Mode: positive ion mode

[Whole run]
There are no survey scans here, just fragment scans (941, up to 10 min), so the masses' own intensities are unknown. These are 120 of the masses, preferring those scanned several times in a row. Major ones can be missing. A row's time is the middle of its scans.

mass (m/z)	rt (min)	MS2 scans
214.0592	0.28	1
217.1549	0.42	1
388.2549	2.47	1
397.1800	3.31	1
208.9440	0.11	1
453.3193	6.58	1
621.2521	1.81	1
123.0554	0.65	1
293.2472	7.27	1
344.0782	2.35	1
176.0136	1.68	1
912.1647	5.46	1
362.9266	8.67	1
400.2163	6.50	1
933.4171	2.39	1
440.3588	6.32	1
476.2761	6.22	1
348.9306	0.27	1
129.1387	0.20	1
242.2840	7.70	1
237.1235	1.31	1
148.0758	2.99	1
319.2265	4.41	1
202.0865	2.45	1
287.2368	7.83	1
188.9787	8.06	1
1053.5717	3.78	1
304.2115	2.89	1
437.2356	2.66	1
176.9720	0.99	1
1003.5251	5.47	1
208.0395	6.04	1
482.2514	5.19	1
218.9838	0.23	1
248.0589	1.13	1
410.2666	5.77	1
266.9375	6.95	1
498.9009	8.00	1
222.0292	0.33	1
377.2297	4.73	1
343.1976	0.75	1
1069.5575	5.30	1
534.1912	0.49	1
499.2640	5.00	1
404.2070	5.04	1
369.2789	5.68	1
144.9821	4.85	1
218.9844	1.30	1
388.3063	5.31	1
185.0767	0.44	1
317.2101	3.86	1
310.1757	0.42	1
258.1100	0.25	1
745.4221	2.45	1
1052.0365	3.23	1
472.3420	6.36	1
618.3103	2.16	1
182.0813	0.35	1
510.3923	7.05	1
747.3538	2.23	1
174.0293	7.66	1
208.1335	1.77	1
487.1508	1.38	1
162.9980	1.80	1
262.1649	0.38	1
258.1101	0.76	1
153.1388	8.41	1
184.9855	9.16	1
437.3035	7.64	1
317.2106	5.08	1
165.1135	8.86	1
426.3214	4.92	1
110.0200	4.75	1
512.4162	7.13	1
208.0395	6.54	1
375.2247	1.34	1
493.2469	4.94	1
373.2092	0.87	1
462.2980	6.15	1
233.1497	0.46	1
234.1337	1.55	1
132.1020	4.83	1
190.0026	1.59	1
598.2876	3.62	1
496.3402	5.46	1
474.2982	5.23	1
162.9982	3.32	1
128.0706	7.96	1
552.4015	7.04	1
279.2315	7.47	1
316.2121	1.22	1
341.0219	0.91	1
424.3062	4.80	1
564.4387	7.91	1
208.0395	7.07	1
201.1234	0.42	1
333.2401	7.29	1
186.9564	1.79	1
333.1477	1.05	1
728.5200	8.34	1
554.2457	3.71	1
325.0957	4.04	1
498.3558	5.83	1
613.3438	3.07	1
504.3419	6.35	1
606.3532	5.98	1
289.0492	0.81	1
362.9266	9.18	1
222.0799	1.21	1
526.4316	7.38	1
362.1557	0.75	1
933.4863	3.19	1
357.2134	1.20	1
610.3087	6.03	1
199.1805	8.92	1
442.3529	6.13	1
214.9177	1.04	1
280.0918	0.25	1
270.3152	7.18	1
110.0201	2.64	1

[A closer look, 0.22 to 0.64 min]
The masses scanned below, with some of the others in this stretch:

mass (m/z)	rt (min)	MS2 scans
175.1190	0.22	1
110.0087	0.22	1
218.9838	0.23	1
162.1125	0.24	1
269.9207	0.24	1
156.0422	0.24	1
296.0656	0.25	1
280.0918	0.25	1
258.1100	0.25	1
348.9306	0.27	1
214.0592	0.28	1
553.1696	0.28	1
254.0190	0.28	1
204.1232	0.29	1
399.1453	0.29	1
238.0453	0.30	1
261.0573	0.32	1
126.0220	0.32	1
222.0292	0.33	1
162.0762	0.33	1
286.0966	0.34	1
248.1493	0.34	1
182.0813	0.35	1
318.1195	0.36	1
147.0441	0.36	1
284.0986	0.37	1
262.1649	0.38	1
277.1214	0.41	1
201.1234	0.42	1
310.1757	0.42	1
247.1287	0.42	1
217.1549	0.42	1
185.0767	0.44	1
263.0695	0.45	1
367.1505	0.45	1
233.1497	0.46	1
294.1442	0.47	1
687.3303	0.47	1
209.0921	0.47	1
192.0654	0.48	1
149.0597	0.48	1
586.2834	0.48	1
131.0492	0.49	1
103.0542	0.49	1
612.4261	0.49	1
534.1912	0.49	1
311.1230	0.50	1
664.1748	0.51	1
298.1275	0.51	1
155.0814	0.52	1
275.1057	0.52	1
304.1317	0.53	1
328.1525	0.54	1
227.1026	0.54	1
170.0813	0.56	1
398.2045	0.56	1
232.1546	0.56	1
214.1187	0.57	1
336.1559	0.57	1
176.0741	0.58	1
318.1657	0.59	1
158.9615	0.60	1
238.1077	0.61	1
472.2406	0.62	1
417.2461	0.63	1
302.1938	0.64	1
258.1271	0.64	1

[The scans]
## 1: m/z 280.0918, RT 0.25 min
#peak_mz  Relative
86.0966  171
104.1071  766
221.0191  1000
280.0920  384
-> Best structure, with high confidence: Glycero-3-phosphocholine, C[N+](C)(C)CCOP(=O)([O-])OCC(O)CO (C8H20NO6P, [M+Na]+). Estimated probability 0.98. Class: Glycerophospholipids.
Peak assignments:
- 86.0966: C5H12N+
- 104.1071: C5H14NO+ choline
- 221.0191: C5H11NaO6P+ from *CCOP(=O)([O-])OCC(O)CO
- 280.0920: C8H20NNaO6P+ precursor
Candidates for C8H20NO6P [M+Na]+, with the chance of each:
- Glycero-3-phosphocholine, C[N+](C)(C)CCOP(=O)([O-])OCC(O)CO (0.98)
- none of these (0.02)

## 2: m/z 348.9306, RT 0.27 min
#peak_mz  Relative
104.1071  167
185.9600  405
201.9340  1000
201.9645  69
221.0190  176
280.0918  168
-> Reads as inorganic or metal-containing ion. Estimated probability 0.80.

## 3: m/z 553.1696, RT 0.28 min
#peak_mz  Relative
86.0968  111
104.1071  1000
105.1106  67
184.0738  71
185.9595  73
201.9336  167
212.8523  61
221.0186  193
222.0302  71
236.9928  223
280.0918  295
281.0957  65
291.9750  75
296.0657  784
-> Appears at about the same time as scan 1, and the two masses fit one molecule, C8H20NO6P, as [M+Na]+ there and [2M+K]+ here. Going by this scan only: Low-mass fragments fit 104.1071 C5H14NO+, 86.0968 C5H12N+.

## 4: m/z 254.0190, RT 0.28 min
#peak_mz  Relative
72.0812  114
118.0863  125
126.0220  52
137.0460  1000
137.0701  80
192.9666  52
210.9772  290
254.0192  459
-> Best ion formula, uncertain: C5H14KNO6P+. Another ion of the same compound would help confirm this.

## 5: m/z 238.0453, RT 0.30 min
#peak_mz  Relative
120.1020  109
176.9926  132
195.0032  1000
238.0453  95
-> Tentatively glycerol-3-phosphoethanolamine, NCCOP(=O)(O)OCC(O)CO (C5H14NO6P, [M+Na]+). Estimated probability 0.61. Class: Glycerophospholipids.
Peak assignments:
- 120.1020: C5H14NO2+
- 176.9926: C3H7NaO5P+
- 195.0032: C3H9NaO6P+
- 238.0453: C5H14NNaO6P+ precursor
Candidates for C5H14NO6P [M+Na]+, with the chance of each:
- glycerol-3-phosphoethanolamine, NCCOP(=O)(O)OCC(O)CO (0.61)
- none of these (0.39)

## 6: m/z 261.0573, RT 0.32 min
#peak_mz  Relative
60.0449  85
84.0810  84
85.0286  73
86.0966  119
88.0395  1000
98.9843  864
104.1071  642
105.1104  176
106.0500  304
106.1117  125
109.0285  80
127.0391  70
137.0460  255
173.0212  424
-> Low-mass fragments fit 109.0285 C6H5O2+, 85.0286 C4H5O2+, 60.0449 C2H6NO+.

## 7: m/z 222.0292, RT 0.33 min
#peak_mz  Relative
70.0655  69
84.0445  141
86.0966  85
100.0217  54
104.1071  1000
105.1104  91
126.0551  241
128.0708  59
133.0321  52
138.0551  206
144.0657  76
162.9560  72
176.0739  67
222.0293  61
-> Likely Phosphocholine, C[N+](C)(C)CCOP(=O)([O-])O (C5H14NO4P, [M+K]+). A better scan would help confirm this. Estimated probability 0.76.
Peak assignments:
- 70.0655: C4H8N+
- 84.0445: C4H6NO+
- 86.0966: C5H12N+
- 104.1071: C5H14NO+ choline
- 162.9560: C2H5KO4P+
- 222.0293: C5H14KNO4P+ precursor
Candidates for C5H14NO4P [M+K]+, with the chance of each:
- Phosphocholine, C[N+](C)(C)CCOP(=O)([O-])O (0.76)
- none of these (0.24)

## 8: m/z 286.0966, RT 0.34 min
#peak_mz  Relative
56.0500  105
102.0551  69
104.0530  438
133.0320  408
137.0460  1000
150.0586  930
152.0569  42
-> Formula candidates: C10H16N5O3S+, score 0.62. The first would be C10H15N5O3S as [M+H]+. Under C10H16N5O3S+: fragment formulas: 152.0569 C5H6N5O+, 150.0586 C5H12NO2S+, 137.0460 C5H5N4O+, 133.0320 C5H9O2S+, 104.0530 C4H10NS+, 102.0551 C4H8NO2+, 56.0500 C3H6N+.

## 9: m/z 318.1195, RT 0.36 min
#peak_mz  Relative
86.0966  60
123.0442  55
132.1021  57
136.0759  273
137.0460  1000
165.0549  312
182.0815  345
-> Formula candidates: C14H16N5O4+, score 0.60; C14H24NO3S2+, score 0.38. The first would be C14H15N5O4 as [M+H]+. Under C14H16N5O4+: fragments: 182.0815 C9H12NO3+, 165.0549 C9H9O3+, 137.0460 C5H5N4O+, 136.0759 C8H10NO+, 123.0442 C7H7O2+.

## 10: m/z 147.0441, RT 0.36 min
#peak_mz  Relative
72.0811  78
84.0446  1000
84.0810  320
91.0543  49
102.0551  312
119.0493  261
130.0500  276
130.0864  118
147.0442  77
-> Precursor loses CO to 119.0493. Low-mass fragments fit 84.0810 C5H10N+, 84.0446 C4H6NO+, 72.0811 C4H10N+.

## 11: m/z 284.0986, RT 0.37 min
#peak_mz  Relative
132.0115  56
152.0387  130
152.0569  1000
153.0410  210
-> Likely formula C10H13N5O5 ([M+H]+, ion C10H14N5O5+). Estimated probability 0.76.
Peak assignments:
- 152.0569: C5H6N5O+
- 153.0410: C5H5N4O2+
Candidates for C10H13N5O5 [M+H]+, with the chance of each:
- Crotonoside, Nc1nc(O)nc2c1ncn2C1OC(CO)C(O)C1O (0.16)
- Guanosine, Nc1nc2c(ncn2C2OC(CO)C(O)C2O)c(=O)[nH]1 (0.07)
- 7-beta-Ribofuranosylguanine, Nc1nc2ncn(C3OC(CO)C(O)C3O)c2c(=O)[nH]1 (0.06)
- none of these (0.71)

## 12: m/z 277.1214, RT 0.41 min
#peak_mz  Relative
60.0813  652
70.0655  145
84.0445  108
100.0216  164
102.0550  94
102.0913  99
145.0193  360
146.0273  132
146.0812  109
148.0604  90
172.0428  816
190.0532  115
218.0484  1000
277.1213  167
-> Precursor loses C3H9N to 218.0484. Formula candidates: C11H21N2O4S+, score 0.71. The first would be C11H20N2O4S as [M+H]+. Under C11H21N2O4S+: fragment formulas: 218.0484 C8H12NO4S+, 190.0532 C7H12NO3S+, 172.0428 C7H10NO2S+, 148.0604 C5H10NO4+, 146.0812 C6H12NO3+, 146.0273 C5H8NO2S+, 102.0913 C5H12NO+, 102.0550 C4H8NO2+, 100.0216 C4H6NS+, 84.0445 C4H6NO+, 70.0655 C4H8N+, 60.0813 C3H10N+.

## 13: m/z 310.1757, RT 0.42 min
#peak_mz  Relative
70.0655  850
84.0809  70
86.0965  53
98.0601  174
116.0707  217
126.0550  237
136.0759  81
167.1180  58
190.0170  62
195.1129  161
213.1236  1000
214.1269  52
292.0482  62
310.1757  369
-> [M+H]+ of C15H23N3O4; probably Pro-Pro-Pro, O=C(O)C1CCCN1C(=O)C1CCCN1C(=O)C1CCCN1 or a near isomer. Estimated probability 0.72. Class: Polypeptides.
Peak assignments:
- 70.0655: C4H8N+
- 84.0809: C5H10N+
- 86.0965: C5H12N+
- 98.0601: C5H8NO+
- 116.0707: C5H10NO2+
- 126.0550: C6H8NO2+
- 136.0759: C8H10NO+
- 167.1180: C9H15N2O+
- 195.1129: C10H15N2O2+
- 213.1236: C10H17N2O3+
- 310.1757: C15H24N3O4+ precursor

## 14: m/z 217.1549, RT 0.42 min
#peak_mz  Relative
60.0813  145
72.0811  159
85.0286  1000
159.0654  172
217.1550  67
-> Likely formula C10H20N2O3 ([M+H]+, ion C10H21N2O3+). Estimated probability 0.89. Class: Carboxylic acids and derivatives.
Peak assignments:
- 60.0813: C3H10N+
- 72.0811: C4H10N+
- 85.0286: C4H5O2+
- 217.1550: C10H21N2O3+ precursor
Candidates for C10H20N2O3 [M+H]+, with the chance of each:
- Valylvaline, CC(C)C(N)C(=O)NC(C(=O)O)C(C)C (0.21)
- 2-(2-aminopentanoylamino)-3-methylbutanoic acid, CCCC(N)C(=O)NC(C(=O)O)C(C)C (0.03)
- none of these (0.76)

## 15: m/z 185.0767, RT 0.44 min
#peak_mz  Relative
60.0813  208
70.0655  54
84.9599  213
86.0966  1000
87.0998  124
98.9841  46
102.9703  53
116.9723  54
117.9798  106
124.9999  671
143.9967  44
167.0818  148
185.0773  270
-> Best structure, with high confidence: Phosphocholine, C[N+](C)(C)CCOP(=O)([O-])O (C5H15NO4P, [M]+). What was isolated is the M+1 isotope of that ion. Estimated probability 0.90.

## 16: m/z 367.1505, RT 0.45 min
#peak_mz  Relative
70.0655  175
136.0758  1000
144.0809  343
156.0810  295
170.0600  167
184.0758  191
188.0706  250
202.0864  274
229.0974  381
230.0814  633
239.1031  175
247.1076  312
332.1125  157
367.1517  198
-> Likely formula C17H22N2O7 ([M+H]+, ion C17H23N2O7+). Estimated probability 0.76.
Peak assignments:
- 70.0655: C4H8N+
- 136.0758: C8H10NO+
- 144.0809: C10H10N+
- 156.0810: C11H10N+
- 170.0600: C11H8NO+
- 184.0758: C12H10NO+
- 188.0706: C11H10NO2+
- 202.0864: C12H12NO2+
- 229.0974: C13H13N2O2+
- 230.0814: C13H12NO3+
- 239.1031: C11H15N2O4+
- 247.1076: C13H15N2O3+
- 332.1125: C17H18NO6+
- 367.1517: C17H23N2O7+ precursor
Candidates for C17H22N2O7 [M+H]+, with the chance of each:
- Tryptophan 2-C-mannoside, NC(Cc1c(C2OC(CO)C(O)C(O)C2O)[nH]c2ccccc12)C(=O)O (0.28)
- 1-beta-D-Glucopyranosyl-L-tryptophan, NC(Cc1cn(C2OC(CO)C(O)C(O)C2O)c2ccccc12)C(=O)O (0.07)
- none of these (0.65)

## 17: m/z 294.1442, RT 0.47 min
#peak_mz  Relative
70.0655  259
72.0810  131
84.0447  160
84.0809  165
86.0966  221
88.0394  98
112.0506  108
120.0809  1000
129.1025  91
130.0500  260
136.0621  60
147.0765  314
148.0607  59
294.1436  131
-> [M+H]+ of C14H19N3O4; probably Phe-Gln, NC(=O)CCC(NC(=O)C(N)Cc1ccccc1)C(=O)O or a near isomer. Estimated probability 0.81. Class: Carboxylic acids and derivatives. A better scan would help confirm this.
Peak assignments:
- 70.0655: C4H8N+
- 72.0810: C4H10N+
- 84.0447: C4H6NO+
- 84.0809: C5H10N+
- 86.0966: C5H12N+
- 88.0394: C3H6NO2+
- 112.0506: C4H6N3O+
- 120.0809: C8H10N+
- 129.1025: C6H13N2O+
- 130.0500: C5H8NO3+
- 147.0765: C5H11N2O3+
- 148.0607: C5H10NO4+
- 294.1436: C14H20N3O4+ precursor

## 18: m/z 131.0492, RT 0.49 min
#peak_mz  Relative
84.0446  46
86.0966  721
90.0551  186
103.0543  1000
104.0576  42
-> Precursor loses CO to 103.0543. Low-mass fragments fit 103.0543 C8H7+.

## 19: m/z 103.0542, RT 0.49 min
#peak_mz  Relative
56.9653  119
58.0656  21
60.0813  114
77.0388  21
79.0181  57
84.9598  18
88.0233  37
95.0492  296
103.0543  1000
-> Best ion formula, uncertain: C8H7+. Possibly formed in the source.

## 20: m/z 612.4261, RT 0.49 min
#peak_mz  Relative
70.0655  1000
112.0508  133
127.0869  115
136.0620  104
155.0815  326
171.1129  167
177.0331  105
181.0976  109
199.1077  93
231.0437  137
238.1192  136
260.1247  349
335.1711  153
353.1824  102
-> Low-mass fragments fit 171.1129 C8H15N2O2+, 155.0815 C7H11N2O2+, 136.0620 C5H6N5+, 127.0869 C6H11N2O+, 112.0508 C4H6N3O+, 70.0655 C4H8N+.

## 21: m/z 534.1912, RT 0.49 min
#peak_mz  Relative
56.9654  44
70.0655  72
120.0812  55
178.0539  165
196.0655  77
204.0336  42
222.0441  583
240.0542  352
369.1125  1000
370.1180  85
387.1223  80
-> Low-mass fragments fit 120.0812 C8H10N+, 70.0655 C4H8N+.

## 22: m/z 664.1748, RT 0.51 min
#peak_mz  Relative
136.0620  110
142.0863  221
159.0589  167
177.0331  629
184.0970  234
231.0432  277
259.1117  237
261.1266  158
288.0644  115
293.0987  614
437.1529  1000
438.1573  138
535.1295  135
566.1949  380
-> Low-mass fragments fit 142.0863 C7H12NO2+, 136.0620 C5H6N5+. Formula candidates: C36H30N3O8S+, score 0.10.

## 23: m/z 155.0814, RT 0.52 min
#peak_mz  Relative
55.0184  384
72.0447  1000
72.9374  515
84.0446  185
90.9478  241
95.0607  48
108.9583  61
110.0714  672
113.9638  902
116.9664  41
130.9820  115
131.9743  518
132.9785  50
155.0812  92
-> Ion formula C7H11N2O2+; adduct and structure open. A better scan would help confirm this. Some main peaks are unassigned, so the spectrum may be mixed.

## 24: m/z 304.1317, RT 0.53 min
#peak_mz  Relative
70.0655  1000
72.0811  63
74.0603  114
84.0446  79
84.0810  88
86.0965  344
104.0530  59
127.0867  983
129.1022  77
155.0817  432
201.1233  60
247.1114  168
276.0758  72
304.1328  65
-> Likely formula C12H21N3O4S ([M+H]+, ion C12H22N3O4S+). Estimated probability 0.74.
Peak assignments:
- 70.0655: C4H8N+
- 72.0811: C4H10N+
- 74.0603: C3H8NO+
- 84.0446: C4H6NO+
- 84.0810: C5H10N+
- 86.0965: C5H12N+
- 104.0530: C4H10NS+
- 127.0867: C6H11N2O+
- 129.1022: C6H13N2O+
- 155.0817: C7H11N2O2+
- 201.1233: C9H17N2O3+
- 247.1114: C10H19N2O3S+
- 304.1328: C12H22N3O4S+ precursor
Candidates for C12H21N3O4S [M+H]+, with the chance of each:
- Gly-Pro-Met, CSCCC(NC(=O)C1CCCN1C(=O)CN)C(=O)O (0.13)
- none of these (0.87)

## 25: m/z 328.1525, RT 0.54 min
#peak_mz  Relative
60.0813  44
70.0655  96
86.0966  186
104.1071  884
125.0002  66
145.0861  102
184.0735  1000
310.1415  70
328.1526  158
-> Tentatively the lipid LPC 4:0 (C12H26NO7P, [M+H]+). Estimated probability 0.62.
Peak assignments:
- 60.0813: C3H10N+
- 70.0655: C4H8N+
- 86.0966: C5H12N+
- 104.1071: C5H14NO+
- 125.0002: C2H6O4P+
- 145.0861: C7H13O3+
- 184.0735: C5H15NO4P+
- 310.1415: C12H25NO6P+
- 328.1526: C12H27NO7P+ precursor

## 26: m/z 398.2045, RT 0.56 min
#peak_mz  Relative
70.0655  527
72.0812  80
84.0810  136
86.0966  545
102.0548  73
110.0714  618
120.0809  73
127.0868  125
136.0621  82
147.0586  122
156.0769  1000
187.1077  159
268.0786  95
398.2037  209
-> Best ion formula, uncertain: C17H28N5O6+. Estimated probability 0.66.
Peak assignments:
- 70.0655: C4H8N+
- 72.0812: C4H10N+
- 84.0810: C5H10N+
- 86.0966: C5H12N+
- 102.0548: C4H8NO2+
- 110.0714: C5H8N3+
- 120.0809: C8H10N+
- 127.0868: C6H11N2O+
- 136.0621: C5H6N5+
- 156.0769: C6H10N3O2+
- 187.1077: C8H15N2O3+
- 398.2037: C17H28N5O6+ precursor

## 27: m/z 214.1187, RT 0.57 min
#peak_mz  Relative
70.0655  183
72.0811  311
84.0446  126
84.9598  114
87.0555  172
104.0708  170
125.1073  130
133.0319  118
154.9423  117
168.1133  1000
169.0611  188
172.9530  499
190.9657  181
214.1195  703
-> Likely formula C9H15N3O3 ([M+H]+, ion C9H16N3O3+). Estimated probability 0.80. Class: Carboxylic acids and derivatives.
Peak assignments:
- 70.0655: C4H8N+
- 72.0811: C4H10N+
- 84.0446: C4H6NO+
- 87.0555: C3H7N2O+
- 104.0708: C4H10NO2+
- 125.1073: C7H13N2+
- 168.1133: C8H14N3O+
- 169.0611: C7H9N2O3+
- 214.1195: C9H16N3O3+ precursor

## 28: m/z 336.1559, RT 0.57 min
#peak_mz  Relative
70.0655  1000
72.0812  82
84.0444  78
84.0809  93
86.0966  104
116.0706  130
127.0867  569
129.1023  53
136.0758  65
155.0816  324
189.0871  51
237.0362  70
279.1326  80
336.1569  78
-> [M+H]+ of C16H21N3O5; probably Gly-Pro-Tyr, NCC(=O)N1CCCC1C(=O)NC(Cc1ccc(O)cc1)C(=O)O or a near isomer. Estimated probability 0.71.
Peak assignments:
- 70.0655: C4H8N+
- 72.0812: C4H10N+
- 84.0444: C4H6NO+
- 84.0809: C5H10N+
- 86.0966: C5H12N+
- 116.0706: C5H10NO2+
- 127.0867: C6H11N2O+
- 129.1023: C6H13N2O+
- 136.0758: C8H10NO+
- 155.0816: C7H11N2O2+
- 189.0871: C7H13N2O4+
- 336.1569: C16H22N3O5+ precursor

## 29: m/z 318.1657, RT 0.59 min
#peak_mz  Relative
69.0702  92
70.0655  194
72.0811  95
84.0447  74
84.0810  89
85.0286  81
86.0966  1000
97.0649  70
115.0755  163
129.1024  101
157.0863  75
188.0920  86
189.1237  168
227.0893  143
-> Likely formula C13H23N3O6 ([M+H]+, ion C13H24N3O6+). Estimated probability 0.88. Class: Polypeptides. A better scan would help confirm this.
Peak assignments:
- 69.0702: C5H9+
- 70.0655: C4H8N+
- 72.0811: C4H10N+
- 84.0447: C4H6NO+
- 84.0810: C5H10N+
- 85.0286: C4H5O2+
- 86.0966: C5H12N+
- 97.0649: C6H9O+
- 115.0755: C6H11O2+
- 129.1024: C6H13N2O+
- 157.0863: C8H13O3+
- 188.0920: C8H14NO4+
- 189.1237: C8H17N2O3+
- 227.0893: C9H13N3O4+•

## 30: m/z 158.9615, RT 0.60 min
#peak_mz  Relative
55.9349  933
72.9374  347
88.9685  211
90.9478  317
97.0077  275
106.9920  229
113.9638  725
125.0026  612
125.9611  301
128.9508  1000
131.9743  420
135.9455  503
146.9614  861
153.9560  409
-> Reads as salt cluster ion. Estimated probability 0.80.

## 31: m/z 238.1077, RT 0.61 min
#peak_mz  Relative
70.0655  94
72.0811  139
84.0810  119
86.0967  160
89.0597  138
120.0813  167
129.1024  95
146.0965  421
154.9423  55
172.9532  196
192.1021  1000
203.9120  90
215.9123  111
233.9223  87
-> Likely formula C12H15NO4 ([M+H]+, ion C12H16NO4+). Estimated probability 0.89. Class: Carboxylic acids and derivatives.
Peak assignments:
- 70.0655: C4H8N+
- 72.0811: C4H10N+
- 84.0810: C5H10N+
- 86.0967: C5H12N+
- 89.0597: C4H9O2+
- 120.0813: C8H10N+
- 146.0965: C10H12N+
- 192.1021: C11H14NO2+

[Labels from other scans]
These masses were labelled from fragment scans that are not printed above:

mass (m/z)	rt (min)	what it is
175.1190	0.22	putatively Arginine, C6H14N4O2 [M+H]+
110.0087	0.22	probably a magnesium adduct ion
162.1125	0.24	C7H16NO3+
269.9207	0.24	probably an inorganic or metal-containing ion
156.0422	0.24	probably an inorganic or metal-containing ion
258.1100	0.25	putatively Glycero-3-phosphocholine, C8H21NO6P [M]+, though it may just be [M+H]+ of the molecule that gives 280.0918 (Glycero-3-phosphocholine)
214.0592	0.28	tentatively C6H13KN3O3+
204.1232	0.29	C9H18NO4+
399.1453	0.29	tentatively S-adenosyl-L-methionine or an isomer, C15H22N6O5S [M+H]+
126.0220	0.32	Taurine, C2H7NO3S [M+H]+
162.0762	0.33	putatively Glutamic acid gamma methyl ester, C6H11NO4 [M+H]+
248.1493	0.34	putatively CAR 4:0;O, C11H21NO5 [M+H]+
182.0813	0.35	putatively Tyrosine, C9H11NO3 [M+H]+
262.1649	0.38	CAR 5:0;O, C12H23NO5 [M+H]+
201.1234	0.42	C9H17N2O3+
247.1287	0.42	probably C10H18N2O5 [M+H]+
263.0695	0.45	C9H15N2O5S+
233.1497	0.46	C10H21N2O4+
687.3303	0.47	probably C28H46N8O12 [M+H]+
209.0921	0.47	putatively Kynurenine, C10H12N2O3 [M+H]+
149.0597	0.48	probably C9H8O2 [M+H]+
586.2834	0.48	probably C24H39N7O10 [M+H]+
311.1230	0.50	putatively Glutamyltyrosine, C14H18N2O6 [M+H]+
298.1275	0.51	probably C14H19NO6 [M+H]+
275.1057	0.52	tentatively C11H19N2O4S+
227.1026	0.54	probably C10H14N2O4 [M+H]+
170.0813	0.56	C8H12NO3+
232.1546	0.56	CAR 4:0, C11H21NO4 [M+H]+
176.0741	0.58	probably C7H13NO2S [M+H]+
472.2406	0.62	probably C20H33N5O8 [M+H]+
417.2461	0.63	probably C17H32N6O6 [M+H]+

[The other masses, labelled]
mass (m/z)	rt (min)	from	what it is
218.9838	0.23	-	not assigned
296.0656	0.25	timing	probably [M+K]+ of the molecule that gives 280.0918 (Glycero-3-phosphocholine)
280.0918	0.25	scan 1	Glycero-3-phosphocholine, C8H20NO6P [M+Na]+
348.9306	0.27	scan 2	probably an inorganic or metal-containing ion
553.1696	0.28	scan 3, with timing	probably [2M+K]+ of the molecule that gives 280.0918 (Glycero-3-phosphocholine)
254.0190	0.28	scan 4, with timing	probably [M+K]+ of the molecule that gives 238.0453 (tentatively glycerol-3-phosphoethanolamine)
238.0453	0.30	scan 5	tentatively glycerol-3-phosphoethanolamine, C5H14NO6P [M+Na]+
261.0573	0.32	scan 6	not assigned
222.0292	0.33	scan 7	likely Phosphocholine, C5H14NO4P [M+K]+
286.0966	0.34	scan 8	not assigned
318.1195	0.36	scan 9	not assigned
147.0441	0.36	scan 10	not assigned
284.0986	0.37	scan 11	probably C10H13N5O5 [M+H]+
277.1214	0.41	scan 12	not assigned
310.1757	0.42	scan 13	likely Pro-Pro-Pro or an isomer, C15H23N3O4 [M+H]+
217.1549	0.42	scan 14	probably C10H20N2O3 [M+H]+
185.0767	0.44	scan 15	perhaps an isotope peak of C5H15NO4P+
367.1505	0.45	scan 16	probably C17H22N2O7 [M+H]+
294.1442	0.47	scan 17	likely Phe-Gln or an isomer, C14H19N3O4 [M+H]+
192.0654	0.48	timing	probably [M+H-NH3]+ of the molecule that gives 209.0921 (putatively Kynurenine)
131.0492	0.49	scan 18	not assigned
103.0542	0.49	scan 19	tentatively C8H7+
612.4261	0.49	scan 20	not assigned
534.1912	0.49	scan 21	not assigned
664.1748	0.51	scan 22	not assigned
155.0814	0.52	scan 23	probably C7H11N2O2+ (the spectrum may be mixed)
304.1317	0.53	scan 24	probably C12H21N3O4S [M+H]+
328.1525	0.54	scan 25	tentatively LPC 4:0, C12H26NO7P [M+H]+
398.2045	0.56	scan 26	tentatively C17H28N5O6+
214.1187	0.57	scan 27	probably C9H15N3O3 [M+H]+
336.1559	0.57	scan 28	likely Gly-Pro-Tyr or an isomer, C16H21N3O5 [M+H]+
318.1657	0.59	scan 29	probably C13H23N3O6 [M+H]+
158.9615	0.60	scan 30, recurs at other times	probably a salt cluster ion (perhaps background, or a peak's tail)
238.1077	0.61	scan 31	probably C12H15NO4 [M+H]+
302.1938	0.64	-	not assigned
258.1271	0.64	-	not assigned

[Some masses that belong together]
- At 0.25 min, 3 masses probably come from one molecule, Glycero-3-phosphocholine (C8H20NO6P): 280.0918 [M+Na]+, 296.0656 [M+K]+ and 553.1696 [2M+K]+.
- At 0.30 min, 2 masses probably come from one molecule, tentatively glycerol-3-phosphoethanolamine (C5H14NO6P): 238.0453 [M+Na]+ and 254.0190 [M+K]+.
- At 0.47 min, 2 masses probably come from one molecule, putatively Kynurenine (C10H12N2O3): 209.0921 [M+H]+ and 192.0654 [M+H-NH3]+.